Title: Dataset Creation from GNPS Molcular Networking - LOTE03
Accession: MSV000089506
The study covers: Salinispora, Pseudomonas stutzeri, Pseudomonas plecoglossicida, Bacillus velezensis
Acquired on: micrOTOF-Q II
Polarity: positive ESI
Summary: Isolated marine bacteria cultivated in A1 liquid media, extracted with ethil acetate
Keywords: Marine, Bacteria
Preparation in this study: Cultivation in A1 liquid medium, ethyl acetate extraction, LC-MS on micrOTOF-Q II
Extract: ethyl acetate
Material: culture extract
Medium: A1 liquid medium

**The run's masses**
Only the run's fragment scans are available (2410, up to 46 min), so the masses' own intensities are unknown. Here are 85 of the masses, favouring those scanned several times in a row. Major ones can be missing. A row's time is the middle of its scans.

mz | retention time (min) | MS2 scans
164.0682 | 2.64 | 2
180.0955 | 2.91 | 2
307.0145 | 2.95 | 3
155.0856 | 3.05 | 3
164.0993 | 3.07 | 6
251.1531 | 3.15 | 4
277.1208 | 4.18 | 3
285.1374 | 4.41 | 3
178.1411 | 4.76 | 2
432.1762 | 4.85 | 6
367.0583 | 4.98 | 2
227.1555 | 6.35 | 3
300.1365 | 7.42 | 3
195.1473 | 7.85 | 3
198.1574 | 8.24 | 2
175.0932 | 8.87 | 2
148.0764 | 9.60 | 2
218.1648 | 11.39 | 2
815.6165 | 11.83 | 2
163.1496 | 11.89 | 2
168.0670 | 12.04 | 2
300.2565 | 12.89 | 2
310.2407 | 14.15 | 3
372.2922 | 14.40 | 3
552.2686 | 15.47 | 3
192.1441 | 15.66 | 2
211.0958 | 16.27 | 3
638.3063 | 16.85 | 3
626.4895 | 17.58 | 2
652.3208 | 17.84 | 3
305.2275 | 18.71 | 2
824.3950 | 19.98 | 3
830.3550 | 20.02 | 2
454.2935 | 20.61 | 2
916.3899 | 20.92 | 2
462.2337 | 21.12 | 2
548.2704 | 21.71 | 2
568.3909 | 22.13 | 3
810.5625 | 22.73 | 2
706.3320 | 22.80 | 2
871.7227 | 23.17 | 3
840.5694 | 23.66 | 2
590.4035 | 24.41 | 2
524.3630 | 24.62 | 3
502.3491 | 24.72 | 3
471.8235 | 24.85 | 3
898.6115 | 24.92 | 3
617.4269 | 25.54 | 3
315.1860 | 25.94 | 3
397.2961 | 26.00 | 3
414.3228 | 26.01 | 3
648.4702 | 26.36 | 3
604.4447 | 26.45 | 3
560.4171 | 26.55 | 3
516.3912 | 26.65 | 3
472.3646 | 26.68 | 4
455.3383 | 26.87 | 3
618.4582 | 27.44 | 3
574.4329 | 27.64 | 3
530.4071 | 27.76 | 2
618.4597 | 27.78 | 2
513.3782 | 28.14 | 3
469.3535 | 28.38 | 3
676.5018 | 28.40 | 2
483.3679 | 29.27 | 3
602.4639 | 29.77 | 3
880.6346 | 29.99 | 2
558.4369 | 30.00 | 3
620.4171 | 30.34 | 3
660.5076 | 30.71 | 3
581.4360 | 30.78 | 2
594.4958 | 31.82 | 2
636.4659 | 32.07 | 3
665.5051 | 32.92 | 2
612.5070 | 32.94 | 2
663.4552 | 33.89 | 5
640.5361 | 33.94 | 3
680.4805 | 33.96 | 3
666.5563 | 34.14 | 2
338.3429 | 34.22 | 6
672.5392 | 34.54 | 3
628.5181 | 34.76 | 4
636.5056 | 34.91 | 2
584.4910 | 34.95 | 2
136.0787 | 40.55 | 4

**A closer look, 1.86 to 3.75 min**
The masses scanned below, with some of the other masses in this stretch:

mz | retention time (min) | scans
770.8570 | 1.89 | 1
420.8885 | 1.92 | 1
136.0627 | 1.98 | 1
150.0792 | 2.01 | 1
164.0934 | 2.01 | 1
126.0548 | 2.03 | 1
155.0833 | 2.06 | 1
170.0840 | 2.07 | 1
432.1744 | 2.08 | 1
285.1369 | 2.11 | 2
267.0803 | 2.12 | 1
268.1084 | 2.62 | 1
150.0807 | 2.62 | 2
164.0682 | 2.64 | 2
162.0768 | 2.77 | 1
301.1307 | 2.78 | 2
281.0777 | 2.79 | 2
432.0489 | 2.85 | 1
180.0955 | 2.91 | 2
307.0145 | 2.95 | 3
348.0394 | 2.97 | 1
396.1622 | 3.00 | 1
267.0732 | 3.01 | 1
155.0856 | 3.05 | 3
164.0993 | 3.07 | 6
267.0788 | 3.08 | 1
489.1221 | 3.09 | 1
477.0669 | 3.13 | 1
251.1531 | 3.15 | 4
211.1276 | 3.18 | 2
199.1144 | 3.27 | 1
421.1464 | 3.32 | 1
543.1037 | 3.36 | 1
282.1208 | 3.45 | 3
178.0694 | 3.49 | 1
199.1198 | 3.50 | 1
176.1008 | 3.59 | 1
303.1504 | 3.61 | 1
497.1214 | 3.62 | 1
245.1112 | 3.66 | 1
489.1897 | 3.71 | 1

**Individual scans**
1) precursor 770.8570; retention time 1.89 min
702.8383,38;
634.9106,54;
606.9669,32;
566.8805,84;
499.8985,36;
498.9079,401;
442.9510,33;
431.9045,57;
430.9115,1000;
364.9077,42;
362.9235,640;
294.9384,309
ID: Likely salt cluster ion: C11H7O18F6Na10+.

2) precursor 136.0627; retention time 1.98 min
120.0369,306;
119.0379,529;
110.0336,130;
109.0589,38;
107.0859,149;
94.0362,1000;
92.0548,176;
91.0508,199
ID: The ion is C5H6N5+. This scan alone may not settle the call. Much of the strong signal is not assigned to this ion.

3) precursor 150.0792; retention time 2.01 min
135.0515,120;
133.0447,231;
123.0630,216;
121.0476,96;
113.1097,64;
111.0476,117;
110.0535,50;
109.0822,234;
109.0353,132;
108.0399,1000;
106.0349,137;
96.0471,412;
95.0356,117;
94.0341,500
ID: Tentative composition C6H8N5+. Much of the strong signal is not assigned to this ion.

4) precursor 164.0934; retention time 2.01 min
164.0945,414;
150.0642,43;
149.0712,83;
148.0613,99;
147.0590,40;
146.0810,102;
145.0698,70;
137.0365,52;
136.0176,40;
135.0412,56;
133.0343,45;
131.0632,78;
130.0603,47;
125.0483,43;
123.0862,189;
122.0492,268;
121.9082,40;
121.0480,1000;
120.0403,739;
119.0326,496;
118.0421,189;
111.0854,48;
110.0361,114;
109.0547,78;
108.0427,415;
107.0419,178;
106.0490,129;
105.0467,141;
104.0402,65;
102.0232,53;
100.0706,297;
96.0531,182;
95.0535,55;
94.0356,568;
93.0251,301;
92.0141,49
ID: Tentative composition C7H10N5+. Much of the strong signal is not assigned to this ion.

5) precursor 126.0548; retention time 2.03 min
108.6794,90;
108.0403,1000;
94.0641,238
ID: Tentative composition C6H8NO2+. This scan alone may not settle the call.

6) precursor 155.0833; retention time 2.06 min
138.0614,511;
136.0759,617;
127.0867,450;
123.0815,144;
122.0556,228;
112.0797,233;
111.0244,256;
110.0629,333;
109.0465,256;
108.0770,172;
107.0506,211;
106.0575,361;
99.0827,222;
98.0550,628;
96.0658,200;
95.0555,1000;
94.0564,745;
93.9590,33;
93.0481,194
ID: Tentative composition C7H11N2O2+. This scan alone may not settle the call. Much of the strong signal is not assigned to this ion.

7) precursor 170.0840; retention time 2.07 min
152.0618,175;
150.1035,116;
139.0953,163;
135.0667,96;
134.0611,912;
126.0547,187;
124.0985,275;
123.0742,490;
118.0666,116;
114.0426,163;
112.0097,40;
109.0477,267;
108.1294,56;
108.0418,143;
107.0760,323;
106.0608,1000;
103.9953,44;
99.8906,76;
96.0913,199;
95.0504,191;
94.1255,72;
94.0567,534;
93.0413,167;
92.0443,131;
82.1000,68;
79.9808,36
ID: The ion is C8H12NO3+. This scan alone may not settle the call. Much of the strong signal is not assigned to this ion.

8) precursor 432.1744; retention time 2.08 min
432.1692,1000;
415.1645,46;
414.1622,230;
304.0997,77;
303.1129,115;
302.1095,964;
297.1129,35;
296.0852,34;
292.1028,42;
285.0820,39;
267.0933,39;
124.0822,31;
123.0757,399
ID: Precursor loses H2O to 414.1622.

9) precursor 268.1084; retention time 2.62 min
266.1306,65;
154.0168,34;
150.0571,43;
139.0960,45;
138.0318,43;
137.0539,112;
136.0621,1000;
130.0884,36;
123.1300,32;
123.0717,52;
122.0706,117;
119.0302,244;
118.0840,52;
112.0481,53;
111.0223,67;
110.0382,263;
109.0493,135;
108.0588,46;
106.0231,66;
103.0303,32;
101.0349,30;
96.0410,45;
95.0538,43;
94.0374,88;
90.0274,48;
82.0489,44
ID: Likely Adenosine, Nc1ncnc2c1ncn2C1OC(CO)C(O)C1O (C10H13N5O4, [M+H]+). This scan alone may not settle the call.
Ranked candidates for C10H13N5O4 [M+H]+: Adenosine, Nc1ncnc2c1ncn2C1OC(CO)C(O)C1O: 70% | not listed: 30%
Annotated peaks: 122.0706: C6H8N3+ | 136.0621: C5H6N5+ protonated adenine | 150.0571: C8H8NO2+

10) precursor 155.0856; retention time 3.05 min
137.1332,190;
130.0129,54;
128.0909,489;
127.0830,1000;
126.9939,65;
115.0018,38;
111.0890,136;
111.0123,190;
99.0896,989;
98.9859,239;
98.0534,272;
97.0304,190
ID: No annotation.

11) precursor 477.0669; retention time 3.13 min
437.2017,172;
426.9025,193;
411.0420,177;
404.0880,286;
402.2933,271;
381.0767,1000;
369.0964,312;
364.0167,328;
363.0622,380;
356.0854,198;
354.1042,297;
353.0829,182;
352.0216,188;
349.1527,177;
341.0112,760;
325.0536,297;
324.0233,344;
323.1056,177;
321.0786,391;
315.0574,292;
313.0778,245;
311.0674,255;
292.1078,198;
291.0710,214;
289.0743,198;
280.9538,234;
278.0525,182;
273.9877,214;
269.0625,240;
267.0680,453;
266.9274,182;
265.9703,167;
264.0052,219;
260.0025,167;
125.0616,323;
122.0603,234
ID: Precursor loses C8H13NO5 to 273.9877. By mass alone: 125.0616 C7H9O2+.

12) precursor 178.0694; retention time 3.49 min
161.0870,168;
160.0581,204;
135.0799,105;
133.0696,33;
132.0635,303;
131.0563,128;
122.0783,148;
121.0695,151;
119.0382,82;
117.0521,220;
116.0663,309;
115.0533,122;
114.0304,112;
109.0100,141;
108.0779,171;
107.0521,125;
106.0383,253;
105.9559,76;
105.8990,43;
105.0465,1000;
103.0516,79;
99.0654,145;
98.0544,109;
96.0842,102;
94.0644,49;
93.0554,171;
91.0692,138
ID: Precursor loses H2O to 160.0581, CH2O2 to 132.0635.

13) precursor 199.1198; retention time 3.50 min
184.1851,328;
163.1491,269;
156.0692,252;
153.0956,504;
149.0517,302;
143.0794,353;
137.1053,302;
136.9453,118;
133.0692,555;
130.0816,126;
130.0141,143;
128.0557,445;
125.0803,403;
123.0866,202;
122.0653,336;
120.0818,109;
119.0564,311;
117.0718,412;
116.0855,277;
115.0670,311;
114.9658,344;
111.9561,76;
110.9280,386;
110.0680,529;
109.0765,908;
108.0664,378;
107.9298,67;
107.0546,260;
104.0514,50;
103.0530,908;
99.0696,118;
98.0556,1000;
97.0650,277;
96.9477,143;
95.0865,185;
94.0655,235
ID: By mass alone: 95.0865 C7H11+.

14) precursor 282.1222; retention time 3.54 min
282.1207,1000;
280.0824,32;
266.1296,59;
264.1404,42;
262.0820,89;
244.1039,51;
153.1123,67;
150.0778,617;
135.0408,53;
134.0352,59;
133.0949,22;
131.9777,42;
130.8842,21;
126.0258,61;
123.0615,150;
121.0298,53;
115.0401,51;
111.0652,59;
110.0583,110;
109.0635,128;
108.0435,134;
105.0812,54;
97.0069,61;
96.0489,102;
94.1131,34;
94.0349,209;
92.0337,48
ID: Tentative composition C11H16N5O4+. This scan alone may not settle the call.
Annotated peaks: 92.0337: C2H6NO3+ | 108.0435: C6H6NO+ | 111.0652: C4H7N4+ | 115.0401: C5H7O3+ | 121.0298: C7H5O2+ | 134.0352: C6H4N3O+ | 135.0408: C3H7N2O4+ | 150.0778: C6H8N5+ | 153.1123: C7H13N4+ | 244.1039: C8H14N5O4+ (C3H2 lost) | 282.1207: precursor

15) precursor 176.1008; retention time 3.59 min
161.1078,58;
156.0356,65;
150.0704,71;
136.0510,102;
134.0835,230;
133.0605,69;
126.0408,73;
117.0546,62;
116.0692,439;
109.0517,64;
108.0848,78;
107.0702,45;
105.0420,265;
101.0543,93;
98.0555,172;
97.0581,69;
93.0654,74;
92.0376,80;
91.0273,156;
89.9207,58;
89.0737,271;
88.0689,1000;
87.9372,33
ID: By mass alone: 116.0692 C5H10NO2+.

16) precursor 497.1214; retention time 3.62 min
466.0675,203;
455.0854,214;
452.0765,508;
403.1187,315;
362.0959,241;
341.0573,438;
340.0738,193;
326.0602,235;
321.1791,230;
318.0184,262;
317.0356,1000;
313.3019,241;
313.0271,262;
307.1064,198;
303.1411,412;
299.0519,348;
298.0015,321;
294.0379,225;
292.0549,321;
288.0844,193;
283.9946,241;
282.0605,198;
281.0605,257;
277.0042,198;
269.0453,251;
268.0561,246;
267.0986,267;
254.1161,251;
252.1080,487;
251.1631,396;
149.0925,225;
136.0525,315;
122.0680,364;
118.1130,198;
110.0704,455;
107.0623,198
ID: Precursor loses C8H13NO5 to 294.0379.

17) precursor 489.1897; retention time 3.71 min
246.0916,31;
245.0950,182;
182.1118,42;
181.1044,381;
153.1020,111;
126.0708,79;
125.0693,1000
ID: Tentative composition C20H33N4O6S2+.
Annotated peaks: 125.0693: C6H9N2O+ | 153.1020: C8H13N2O+ | 181.1044: C11H17S+

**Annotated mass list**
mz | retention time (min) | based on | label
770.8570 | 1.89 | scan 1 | probably a salt cluster ion
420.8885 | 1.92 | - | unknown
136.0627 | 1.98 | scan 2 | probably C5H6N5+ (the spectrum may be mixed)
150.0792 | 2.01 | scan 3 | tentatively C6H8N5+ (the spectrum may be mixed)
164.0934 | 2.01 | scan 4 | tentatively C7H10N5+ (the spectrum may be mixed)
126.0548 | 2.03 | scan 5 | tentatively C6H8NO2+
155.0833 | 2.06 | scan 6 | tentatively C7H11N2O2+ (the spectrum may be mixed)
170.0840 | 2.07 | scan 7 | probably C8H12NO3+ (the spectrum may be mixed)
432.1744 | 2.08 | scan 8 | unknown
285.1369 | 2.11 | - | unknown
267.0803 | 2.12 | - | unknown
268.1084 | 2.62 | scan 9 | likely Adenosine, C10H13N5O4 [M+H]+
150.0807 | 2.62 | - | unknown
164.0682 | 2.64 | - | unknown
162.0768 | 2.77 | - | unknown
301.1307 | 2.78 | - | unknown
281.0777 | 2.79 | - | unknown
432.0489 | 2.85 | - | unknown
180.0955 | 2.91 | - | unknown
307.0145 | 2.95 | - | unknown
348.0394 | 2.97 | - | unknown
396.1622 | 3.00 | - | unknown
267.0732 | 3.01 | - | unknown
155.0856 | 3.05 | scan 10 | unknown
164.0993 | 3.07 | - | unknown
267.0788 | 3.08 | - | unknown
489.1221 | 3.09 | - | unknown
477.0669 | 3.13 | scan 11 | unknown
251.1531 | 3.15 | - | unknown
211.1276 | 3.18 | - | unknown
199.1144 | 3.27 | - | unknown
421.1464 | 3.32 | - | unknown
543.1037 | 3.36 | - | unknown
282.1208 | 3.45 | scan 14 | tentatively C11H16N5O4+
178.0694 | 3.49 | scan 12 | unknown
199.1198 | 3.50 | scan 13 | unknown
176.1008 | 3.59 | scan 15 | unknown
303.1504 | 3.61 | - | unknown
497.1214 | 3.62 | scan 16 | unknown
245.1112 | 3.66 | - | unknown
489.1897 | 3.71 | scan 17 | tentatively C20H33N4O6S2+